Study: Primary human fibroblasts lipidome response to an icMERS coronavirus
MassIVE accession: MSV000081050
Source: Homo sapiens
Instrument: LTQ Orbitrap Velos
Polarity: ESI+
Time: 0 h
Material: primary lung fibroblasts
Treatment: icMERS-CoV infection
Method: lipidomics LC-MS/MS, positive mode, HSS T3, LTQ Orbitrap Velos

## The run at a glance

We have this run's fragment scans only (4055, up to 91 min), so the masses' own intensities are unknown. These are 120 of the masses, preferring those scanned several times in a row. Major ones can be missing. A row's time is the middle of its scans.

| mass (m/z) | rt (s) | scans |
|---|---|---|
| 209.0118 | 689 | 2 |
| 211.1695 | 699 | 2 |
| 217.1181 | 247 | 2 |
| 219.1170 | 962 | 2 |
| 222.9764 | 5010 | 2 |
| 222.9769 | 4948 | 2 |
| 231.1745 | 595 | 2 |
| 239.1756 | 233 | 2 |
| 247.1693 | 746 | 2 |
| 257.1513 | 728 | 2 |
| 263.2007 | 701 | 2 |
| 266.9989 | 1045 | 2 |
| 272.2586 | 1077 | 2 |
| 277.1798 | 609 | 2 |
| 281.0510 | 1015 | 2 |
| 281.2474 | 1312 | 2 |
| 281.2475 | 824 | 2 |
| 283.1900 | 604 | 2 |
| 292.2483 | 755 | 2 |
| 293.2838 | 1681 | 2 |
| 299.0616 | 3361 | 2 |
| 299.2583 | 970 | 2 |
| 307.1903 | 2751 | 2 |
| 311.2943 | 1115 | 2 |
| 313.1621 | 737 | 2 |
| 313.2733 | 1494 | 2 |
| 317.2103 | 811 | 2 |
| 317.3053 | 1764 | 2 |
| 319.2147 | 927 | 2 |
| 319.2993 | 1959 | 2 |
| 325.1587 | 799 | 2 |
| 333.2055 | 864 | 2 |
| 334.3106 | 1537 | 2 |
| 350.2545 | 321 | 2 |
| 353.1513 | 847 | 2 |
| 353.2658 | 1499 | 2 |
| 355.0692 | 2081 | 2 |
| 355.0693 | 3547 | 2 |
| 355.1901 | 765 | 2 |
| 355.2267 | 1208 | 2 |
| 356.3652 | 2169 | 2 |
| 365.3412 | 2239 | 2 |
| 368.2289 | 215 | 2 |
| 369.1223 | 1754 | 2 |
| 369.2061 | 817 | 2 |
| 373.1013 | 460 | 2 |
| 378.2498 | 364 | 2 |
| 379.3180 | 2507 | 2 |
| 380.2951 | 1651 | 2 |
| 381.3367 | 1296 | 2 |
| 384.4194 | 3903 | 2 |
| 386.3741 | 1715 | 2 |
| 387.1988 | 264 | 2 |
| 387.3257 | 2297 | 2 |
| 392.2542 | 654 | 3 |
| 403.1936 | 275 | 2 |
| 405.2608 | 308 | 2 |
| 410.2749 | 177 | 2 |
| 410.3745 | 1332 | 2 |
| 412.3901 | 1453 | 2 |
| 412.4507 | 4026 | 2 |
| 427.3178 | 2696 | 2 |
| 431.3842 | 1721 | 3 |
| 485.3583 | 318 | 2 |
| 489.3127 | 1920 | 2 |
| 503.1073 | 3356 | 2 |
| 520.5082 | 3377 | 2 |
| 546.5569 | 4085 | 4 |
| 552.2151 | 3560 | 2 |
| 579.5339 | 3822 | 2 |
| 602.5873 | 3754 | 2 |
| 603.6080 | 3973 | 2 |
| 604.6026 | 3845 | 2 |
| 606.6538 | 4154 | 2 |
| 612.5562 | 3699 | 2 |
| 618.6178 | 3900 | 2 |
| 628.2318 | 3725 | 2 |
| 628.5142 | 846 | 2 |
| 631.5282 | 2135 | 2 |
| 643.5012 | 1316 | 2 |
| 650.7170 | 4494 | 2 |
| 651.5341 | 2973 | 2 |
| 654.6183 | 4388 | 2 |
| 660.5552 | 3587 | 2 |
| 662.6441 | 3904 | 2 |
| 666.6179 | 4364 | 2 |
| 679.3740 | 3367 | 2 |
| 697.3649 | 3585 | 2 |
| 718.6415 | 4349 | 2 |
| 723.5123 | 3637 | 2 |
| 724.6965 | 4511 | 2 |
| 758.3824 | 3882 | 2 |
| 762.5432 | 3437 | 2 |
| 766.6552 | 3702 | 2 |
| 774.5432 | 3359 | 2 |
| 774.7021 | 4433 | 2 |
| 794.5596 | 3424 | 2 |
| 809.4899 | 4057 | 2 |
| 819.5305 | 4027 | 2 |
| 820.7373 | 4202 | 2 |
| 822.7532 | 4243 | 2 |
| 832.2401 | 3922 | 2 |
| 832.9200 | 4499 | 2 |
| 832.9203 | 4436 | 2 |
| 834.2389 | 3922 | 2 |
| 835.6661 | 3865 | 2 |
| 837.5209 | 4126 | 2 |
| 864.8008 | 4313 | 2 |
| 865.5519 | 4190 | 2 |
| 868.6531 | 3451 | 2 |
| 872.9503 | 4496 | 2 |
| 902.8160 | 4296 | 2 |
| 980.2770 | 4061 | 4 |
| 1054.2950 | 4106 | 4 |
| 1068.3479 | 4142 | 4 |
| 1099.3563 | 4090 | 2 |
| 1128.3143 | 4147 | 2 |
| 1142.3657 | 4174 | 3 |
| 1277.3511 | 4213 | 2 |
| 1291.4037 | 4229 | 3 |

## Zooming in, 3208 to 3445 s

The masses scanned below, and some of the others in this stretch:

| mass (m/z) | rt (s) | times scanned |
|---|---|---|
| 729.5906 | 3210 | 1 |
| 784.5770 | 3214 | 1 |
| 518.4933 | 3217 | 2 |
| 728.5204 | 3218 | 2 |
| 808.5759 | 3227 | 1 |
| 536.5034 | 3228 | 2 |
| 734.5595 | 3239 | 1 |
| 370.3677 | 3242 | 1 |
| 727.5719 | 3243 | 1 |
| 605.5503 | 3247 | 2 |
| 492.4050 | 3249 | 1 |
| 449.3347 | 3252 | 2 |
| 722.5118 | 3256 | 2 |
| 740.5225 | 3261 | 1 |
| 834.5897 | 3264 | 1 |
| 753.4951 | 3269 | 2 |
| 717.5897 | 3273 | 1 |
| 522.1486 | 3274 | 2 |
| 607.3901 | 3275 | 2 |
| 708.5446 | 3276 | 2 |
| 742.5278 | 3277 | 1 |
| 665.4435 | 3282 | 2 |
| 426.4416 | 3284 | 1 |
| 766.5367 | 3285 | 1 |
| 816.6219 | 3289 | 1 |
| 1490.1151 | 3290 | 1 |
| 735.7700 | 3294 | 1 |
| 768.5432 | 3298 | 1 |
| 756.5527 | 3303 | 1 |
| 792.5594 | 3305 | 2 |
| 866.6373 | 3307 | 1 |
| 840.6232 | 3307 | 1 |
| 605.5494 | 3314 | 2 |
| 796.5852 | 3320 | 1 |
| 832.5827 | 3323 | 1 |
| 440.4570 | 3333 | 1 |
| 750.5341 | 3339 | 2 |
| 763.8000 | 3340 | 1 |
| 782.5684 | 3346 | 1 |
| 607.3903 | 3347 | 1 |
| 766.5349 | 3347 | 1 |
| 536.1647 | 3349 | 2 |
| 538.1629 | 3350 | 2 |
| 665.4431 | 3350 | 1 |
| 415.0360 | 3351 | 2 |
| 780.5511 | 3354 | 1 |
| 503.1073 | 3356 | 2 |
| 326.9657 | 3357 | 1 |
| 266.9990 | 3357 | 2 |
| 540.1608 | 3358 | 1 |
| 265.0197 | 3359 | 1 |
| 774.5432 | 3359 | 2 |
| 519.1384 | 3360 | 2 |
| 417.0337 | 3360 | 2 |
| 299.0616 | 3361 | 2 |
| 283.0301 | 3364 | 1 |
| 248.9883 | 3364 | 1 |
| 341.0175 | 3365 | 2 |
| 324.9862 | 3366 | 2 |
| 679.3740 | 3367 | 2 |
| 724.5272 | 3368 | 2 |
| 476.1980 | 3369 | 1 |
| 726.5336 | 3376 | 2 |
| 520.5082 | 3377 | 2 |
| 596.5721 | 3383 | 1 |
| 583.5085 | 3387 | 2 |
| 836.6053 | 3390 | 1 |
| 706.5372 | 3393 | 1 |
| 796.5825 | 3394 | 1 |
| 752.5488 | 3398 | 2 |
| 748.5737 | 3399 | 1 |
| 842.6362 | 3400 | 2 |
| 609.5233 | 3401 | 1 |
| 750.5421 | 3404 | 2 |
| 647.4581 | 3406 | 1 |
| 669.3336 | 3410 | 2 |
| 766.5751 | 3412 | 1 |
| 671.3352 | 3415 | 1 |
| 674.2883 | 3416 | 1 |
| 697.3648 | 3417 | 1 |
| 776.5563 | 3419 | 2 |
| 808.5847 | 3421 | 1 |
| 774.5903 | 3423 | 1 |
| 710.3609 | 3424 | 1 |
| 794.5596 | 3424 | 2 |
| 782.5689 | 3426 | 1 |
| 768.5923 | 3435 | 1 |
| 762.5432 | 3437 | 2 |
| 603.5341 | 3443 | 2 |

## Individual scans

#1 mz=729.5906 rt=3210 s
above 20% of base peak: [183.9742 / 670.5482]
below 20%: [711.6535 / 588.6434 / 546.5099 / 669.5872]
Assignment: Tentative composition C41H82N2O6P+. This scan alone may not settle the call.

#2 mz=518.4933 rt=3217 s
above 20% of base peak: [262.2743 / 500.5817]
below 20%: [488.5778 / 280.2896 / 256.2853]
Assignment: Ion formula C34H64NO2+; adduct and structure open. This scan alone may not settle the call. Much of the strong signal is not assigned to this ion.

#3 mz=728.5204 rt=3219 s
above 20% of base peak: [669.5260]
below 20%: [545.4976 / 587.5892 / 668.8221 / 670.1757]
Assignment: Ion formula C38H76NNaO8P+; adduct and structure open. This scan alone may not settle the call.

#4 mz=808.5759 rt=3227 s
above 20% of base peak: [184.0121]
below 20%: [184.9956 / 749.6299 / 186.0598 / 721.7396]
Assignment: Tentative composition C46H81NO8P+. What was isolated is the M+2 isotope of that ion. (p = 0.64)

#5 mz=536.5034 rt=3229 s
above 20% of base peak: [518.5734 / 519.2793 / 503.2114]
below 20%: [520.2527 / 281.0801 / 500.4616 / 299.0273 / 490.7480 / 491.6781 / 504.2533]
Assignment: Likely siloxane background ion. This scan alone may not settle the call. (p = 0.93)

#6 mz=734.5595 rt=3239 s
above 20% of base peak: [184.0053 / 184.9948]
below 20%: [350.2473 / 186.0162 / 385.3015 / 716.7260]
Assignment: Formula candidates: C40H82NO6P2+ 0.25.

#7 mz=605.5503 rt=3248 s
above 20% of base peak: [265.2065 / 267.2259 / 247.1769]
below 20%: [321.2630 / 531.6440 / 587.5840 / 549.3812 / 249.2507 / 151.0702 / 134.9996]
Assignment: Tentative composition C39H73O4+.

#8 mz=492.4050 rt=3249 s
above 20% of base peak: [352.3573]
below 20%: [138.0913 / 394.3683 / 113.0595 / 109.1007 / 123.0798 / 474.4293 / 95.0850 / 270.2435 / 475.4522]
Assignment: Tentative composition C30H54NO4+. (p = 0.61).
Fragment ions: m/z 394.3683 C25H48NO2+; m/z 352.3573 C23H46NO+; m/z 270.2435 C16H32NO2+; m/z 138.0913 C8H12NO+; m/z 123.0798 C8H11O+; m/z 113.0595 C6H9O2+; m/z 109.1007 C8H13+; m/z 95.0850 C7H11+

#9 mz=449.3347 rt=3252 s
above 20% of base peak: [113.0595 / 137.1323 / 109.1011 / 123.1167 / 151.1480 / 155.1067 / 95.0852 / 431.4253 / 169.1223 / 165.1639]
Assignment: Small ions: 169.1223 C10H17O2+, 165.1639 C12H21+, 155.1067 C9H15O2+, 151.1480 C11H19+, 137.1323 C10H17+, 123.1167 C9H15+, 113.0595 C6H9O2+, 109.1011 C8H13+, 95.0852 C7H11+.

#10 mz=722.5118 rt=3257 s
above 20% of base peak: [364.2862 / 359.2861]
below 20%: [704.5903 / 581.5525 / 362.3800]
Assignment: Ion formula C41H73NO7P+; adduct and structure open. This scan alone may not settle the call.

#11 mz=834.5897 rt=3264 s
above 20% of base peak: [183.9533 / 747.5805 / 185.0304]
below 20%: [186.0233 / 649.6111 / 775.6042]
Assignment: Tentative composition C48H83NO8P+. What was isolated is the M+2 isotope of that ion.

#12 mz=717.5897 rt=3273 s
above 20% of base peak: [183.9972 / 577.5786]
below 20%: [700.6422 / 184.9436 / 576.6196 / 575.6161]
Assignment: Ion formula C40H82N2O6P+; adduct and structure open. This scan alone may not settle the call. Much of the strong signal is not assigned to this ion.

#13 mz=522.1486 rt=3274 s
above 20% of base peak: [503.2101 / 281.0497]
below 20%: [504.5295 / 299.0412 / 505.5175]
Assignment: Likely siloxane background ion. This scan alone may not settle the call. (p = 0.93)

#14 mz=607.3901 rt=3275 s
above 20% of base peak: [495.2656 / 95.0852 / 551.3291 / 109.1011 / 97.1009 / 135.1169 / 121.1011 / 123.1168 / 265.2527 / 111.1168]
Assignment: C38H56O4P+; most likely C38H55O4P as [M+H]+. No structure assigned. (p = 0.80).
Fragment ions: m/z 551.3291 C34H48O4P+; m/z 495.2656 C30H40O4P+; m/z 265.2527 C18H33O+; m/z 135.1169 C10H15+; m/z 123.1168 C9H15+; m/z 121.1011 C9H13+; m/z 111.1168 C8H15+; m/z 109.1011 C8H13+; m/z 97.1009 C7H13+; m/z 95.0852 C7H11+
Ranked candidates for C38H55O4P [M+H]+: CC(C)(C)c1ccc(OP(=O)(Oc2ccc(C(C)(C)C)cc2C(C)(C)C)Oc2ccc(C(C)(C)C)cc2C(C)(C)C)cc1 (in silico), p=0.15; (2-tert-butylphenyl) bis(2,4-ditert-butylphenyl) phosphate, CC(C)(C)c1ccc(OP(=O)(Oc2ccccc2C(C)(C)C)Oc2ccc(C(C)(C)C)cc2C(C)(C)C)c(C(C)(C)C)c1, p=0.06; none of these, p=0.79

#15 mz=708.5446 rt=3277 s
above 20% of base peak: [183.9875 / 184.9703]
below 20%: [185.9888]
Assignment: Formula candidates: C38H80NO6P2+ 0.18.

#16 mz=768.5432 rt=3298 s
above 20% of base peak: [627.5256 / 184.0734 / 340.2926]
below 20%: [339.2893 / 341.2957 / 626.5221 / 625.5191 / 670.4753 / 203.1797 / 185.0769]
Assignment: Tentative composition C43H77NO8P+. What was isolated is the M+2 isotope of that ion. (p = 0.78)

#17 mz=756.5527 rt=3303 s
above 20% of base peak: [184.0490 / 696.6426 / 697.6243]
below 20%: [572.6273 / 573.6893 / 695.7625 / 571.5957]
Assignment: Tentative composition C42H79NO8P+. Much of the strong signal is not assigned to this ion.

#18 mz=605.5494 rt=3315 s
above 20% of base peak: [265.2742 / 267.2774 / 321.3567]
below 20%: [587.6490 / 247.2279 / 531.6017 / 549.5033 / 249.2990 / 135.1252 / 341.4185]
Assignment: Ion formula C39H73O4+; adduct and structure open. This scan alone may not settle the call.

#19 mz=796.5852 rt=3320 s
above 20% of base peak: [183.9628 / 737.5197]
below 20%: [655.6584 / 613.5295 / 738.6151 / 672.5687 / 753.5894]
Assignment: Tentative composition C45H83NO8P+. This scan alone may not settle the call.

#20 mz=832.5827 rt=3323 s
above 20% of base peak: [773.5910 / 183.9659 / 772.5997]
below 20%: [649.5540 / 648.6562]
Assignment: Tentative composition C48H83NO8P+. This scan alone may not settle the call.

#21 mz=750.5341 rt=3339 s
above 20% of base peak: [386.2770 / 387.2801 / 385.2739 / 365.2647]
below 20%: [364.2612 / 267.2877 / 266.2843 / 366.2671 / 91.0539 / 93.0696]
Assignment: Small ions: 93.0696 C7H9+, 91.0539 C7H7+.

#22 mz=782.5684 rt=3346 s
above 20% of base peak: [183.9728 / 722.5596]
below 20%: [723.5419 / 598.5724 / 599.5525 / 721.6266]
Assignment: Tentative composition C44H81NO8P+. This scan alone may not settle the call. Much of the strong signal is not assigned to this ion.

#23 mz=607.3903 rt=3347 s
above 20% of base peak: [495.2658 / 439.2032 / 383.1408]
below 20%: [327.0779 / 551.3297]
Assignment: C38H56O4P+; most likely C38H55O4P as [M+H]+. No structure assigned. (p = 0.88).
Fragment ions: m/z 551.3297 C34H48O4P+; m/z 495.2658 C30H40O4P+; m/z 439.2032 C26H32O4P+; m/z 383.1408 C22H24O4P+; m/z 327.0779 C18H16O4P+
Ranked candidates for C38H55O4P [M+H]+: CC(C)(C)c1ccc(OP(=O)(Oc2ccc(C(C)(C)C)cc2C(C)(C)C)Oc2ccc(C(C)(C)C)cc2C(C)(C)C)cc1 (in silico), p=0.16; (2-tert-butylphenyl) bis(2,4-ditert-butylphenyl) phosphate, CC(C)(C)c1ccc(OP(=O)(Oc2ccccc2C(C)(C)C)Oc2ccc(C(C)(C)C)cc2C(C)(C)C)c(C(C)(C)C)c1, p=0.04; none of these, p=0.80

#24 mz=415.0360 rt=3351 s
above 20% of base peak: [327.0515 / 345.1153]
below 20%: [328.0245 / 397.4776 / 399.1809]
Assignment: Likely inorganic or metal-containing ion. This scan alone may not settle the call. (p = 0.78)

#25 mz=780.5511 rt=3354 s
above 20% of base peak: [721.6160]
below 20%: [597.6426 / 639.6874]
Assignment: Tentative composition C42H80NNaO8P+. Much of the strong signal is not assigned to this ion.

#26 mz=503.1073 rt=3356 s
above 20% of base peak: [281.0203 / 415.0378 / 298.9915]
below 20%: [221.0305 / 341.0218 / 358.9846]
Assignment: Likely siloxane background ion. This scan alone may not settle the call. (p = 0.93)

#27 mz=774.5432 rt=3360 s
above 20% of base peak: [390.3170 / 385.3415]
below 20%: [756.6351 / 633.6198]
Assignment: Ion formula C45H77NO7P+; adduct and structure open. This scan alone may not settle the call.

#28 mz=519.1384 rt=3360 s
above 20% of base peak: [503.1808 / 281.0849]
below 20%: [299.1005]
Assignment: Likely siloxane background ion. This scan alone may not settle the call. (p = 0.93)

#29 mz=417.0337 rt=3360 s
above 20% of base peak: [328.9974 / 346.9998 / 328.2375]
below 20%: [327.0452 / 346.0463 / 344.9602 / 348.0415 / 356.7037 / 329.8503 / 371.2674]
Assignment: Likely inorganic or metal-containing ion. This scan alone may not settle the call. (p = 0.78)

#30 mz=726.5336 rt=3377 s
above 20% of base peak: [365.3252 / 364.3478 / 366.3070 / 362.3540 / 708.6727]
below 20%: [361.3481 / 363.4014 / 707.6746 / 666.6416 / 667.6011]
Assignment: Tentative composition C41H75NO7P+. What was isolated is the M+2 isotope of that ion.

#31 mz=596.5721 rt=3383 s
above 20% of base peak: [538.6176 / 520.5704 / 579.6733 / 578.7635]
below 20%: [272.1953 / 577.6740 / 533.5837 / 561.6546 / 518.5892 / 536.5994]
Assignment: Likely inorganic or metal-containing ion. (p = 0.65)

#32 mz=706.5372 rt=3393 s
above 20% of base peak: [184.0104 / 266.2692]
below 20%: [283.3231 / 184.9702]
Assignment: Tentative composition C38H77NO8P+. This scan alone may not settle the call.

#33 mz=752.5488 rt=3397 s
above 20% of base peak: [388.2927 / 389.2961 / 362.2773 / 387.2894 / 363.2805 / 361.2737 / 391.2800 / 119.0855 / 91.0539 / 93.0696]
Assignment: Tentative composition C43H77NO7P+. What was isolated is the M+2 isotope of that ion. (p = 0.68)

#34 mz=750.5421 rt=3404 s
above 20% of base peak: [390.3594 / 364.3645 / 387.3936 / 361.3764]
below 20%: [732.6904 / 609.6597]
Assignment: Ion formula C43H77NO7P+; adduct and structure open. This scan alone may not settle the call. Much of the strong signal is not assigned to this ion.

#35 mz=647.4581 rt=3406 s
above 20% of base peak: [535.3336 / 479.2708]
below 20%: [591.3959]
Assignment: Likely Irgafos 168, CC(C)(C)c1ccc(OP(Oc2ccc(C(C)(C)C)cc2C(C)(C)C)Oc2ccc(C(C)(C)C)cc2C(C)(C)C)c(C(C)(C)C)c1 or a close isomer (C42H63O3P, [M+H]+). (p = 0.72). Class: Benzene and substituted derivatives.
Fragment ions: m/z 591.3959 C38H56O3P+; m/z 535.3336 C34H48O3P+; m/z 479.2708 C30H40O3P+
Ranked candidates for C42H63O3P [M+H]+: Irgafos 168, CC(C)(C)c1ccc(OP(Oc2ccc(C(C)(C)C)cc2C(C)(C)C)Oc2ccc(C(C)(C)C)cc2C(C)(C)C)c(C(C)(C)C)c1, p=0.41; none of these, p=0.59

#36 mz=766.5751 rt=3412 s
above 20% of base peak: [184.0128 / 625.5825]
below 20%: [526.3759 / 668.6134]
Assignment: Tentative composition C44H81NO7P+. This scan alone may not settle the call. (p = 0.73).
Fragment ions: m/z 526.3759 C30H55O5P+•

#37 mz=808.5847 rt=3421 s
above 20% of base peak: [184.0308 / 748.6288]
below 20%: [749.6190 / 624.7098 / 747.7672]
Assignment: C46H83NO8P+; most likely C46H82NO8P as [M+H]+. No structure assigned. This scan alone may not settle the call. (p = 0.74)

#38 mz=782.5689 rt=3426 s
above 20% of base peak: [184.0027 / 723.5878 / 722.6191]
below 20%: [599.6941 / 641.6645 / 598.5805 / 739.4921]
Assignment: Tentative composition C44H81NO8P+. This scan alone may not settle the call. (p = 0.70)

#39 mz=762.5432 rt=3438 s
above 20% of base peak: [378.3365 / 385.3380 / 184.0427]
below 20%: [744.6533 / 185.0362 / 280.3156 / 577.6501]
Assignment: Tentatively the lipid PC 36:5 (C44H78NO8P, [M+H-H2O]+). (p = 0.57).
Fragment ions: m/z 378.3365 C24H44NO2+; m/z 185.0362 C8H10O3P+

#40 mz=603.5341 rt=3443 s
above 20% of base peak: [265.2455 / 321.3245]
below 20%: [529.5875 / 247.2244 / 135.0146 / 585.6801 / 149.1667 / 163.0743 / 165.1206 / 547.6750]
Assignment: Ion formula C39H71O4+; adduct and structure open. This scan alone may not settle the call. Much of the strong signal is not assigned to this ion.

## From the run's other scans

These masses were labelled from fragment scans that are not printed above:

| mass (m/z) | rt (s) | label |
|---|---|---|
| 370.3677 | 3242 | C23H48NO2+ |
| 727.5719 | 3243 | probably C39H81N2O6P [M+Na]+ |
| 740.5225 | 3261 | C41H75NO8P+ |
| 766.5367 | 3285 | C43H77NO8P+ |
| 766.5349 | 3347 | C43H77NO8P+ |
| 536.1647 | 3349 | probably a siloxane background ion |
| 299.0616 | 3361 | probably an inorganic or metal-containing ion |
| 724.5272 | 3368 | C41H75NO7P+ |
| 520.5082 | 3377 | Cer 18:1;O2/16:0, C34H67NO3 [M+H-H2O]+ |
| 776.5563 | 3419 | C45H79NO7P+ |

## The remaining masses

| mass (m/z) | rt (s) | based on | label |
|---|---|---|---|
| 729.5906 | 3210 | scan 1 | tentatively C41H82N2O6P+ |
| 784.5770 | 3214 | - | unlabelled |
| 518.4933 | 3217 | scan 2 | probably C34H64NO2+ (the spectrum may be mixed) |
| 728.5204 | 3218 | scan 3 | probably C38H76NNaO8P+ |
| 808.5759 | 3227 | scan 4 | perhaps an isotope peak of C46H81NO8P+ |
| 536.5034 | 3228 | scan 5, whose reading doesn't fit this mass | unlabelled |
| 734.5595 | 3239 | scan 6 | unlabelled |
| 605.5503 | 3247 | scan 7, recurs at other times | tentatively C39H73O4+ (perhaps background, or a peak's tail) |
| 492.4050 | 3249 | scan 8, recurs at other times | tentatively C30H54NO4+ (perhaps background, or a peak's tail) |
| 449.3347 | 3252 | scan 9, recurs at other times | unlabelled (perhaps background, or a peak's tail) |
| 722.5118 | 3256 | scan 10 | probably C41H73NO7P+ |
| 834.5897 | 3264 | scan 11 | perhaps an isotope peak of C48H83NO8P+ |
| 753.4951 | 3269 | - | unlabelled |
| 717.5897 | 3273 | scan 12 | probably C40H82N2O6P+ (the spectrum may be mixed) |
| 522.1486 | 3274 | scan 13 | probably a siloxane background ion |
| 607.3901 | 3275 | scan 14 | probably C38H55O4P [M+H]+ |
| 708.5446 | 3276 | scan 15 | unlabelled |
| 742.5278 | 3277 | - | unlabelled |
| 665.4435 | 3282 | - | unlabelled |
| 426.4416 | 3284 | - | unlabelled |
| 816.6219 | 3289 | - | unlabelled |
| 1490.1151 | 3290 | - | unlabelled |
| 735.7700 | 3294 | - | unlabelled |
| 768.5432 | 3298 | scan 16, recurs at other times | perhaps an isotope peak of C43H77NO8P+ (perhaps background, or a peak's tail) |
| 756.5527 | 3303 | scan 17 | tentatively C42H79NO8P+ (the spectrum may be mixed) |
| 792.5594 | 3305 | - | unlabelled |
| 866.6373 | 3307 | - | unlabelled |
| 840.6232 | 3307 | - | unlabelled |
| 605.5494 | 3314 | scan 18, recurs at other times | probably C39H73O4+ (perhaps background, or a peak's tail) |
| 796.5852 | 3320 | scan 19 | tentatively C45H83NO8P+ |
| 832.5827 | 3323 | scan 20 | tentatively C48H83NO8P+ |
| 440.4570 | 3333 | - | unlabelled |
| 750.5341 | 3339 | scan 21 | unlabelled |
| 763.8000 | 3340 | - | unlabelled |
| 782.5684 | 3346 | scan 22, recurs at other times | tentatively C44H81NO8P+ (the spectrum may be mixed) (perhaps background, or a peak's tail) |
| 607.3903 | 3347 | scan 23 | probably C38H55O4P [M+H]+ |
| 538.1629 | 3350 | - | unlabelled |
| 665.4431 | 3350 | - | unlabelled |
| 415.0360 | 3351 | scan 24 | probably an inorganic or metal-containing ion |
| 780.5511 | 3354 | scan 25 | tentatively C42H80NNaO8P+ (the spectrum may be mixed) |
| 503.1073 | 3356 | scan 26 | probably a siloxane background ion |
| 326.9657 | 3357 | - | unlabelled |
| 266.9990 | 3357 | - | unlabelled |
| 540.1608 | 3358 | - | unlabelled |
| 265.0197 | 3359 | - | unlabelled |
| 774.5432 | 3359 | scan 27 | probably C45H77NO7P+ |
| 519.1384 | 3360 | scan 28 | probably a siloxane background ion |
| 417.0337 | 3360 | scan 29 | probably an inorganic or metal-containing ion |
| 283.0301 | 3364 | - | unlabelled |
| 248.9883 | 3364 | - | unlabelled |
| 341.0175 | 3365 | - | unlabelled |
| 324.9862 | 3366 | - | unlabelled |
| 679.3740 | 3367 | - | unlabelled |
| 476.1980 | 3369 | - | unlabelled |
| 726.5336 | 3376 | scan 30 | perhaps an isotope peak of C41H75NO7P+ |
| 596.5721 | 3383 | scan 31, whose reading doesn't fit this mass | unlabelled |
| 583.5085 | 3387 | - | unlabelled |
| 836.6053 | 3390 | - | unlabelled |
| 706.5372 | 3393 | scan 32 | tentatively C38H77NO8P+ |
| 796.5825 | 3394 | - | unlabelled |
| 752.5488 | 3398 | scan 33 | perhaps an isotope peak of C43H77NO7P+ |
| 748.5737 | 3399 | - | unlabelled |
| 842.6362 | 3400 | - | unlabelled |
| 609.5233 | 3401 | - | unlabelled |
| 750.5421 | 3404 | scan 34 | probably C43H77NO7P+ (the spectrum may be mixed) |
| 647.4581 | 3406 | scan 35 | likely Irgafos 168 or an isomer, C42H63O3P [M+H]+, usually a lab contaminant |
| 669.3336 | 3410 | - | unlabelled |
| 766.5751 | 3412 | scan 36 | tentatively C44H81NO7P+ |
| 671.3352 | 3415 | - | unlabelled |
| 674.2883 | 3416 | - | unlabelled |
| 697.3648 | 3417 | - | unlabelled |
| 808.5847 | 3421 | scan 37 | probably C46H82NO8P [M+H]+ |
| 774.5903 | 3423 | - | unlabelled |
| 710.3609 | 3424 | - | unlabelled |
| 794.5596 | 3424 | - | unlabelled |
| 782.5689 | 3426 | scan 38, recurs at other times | tentatively C44H81NO8P+ (perhaps background, or a peak's tail) |
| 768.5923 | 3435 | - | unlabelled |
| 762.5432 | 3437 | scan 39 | tentatively PC 36:5, C44H78NO8P [M+H-H2O]+ |
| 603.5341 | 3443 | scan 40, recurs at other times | probably C39H71O4+ (the spectrum may be mixed) (perhaps background, or a peak's tail) |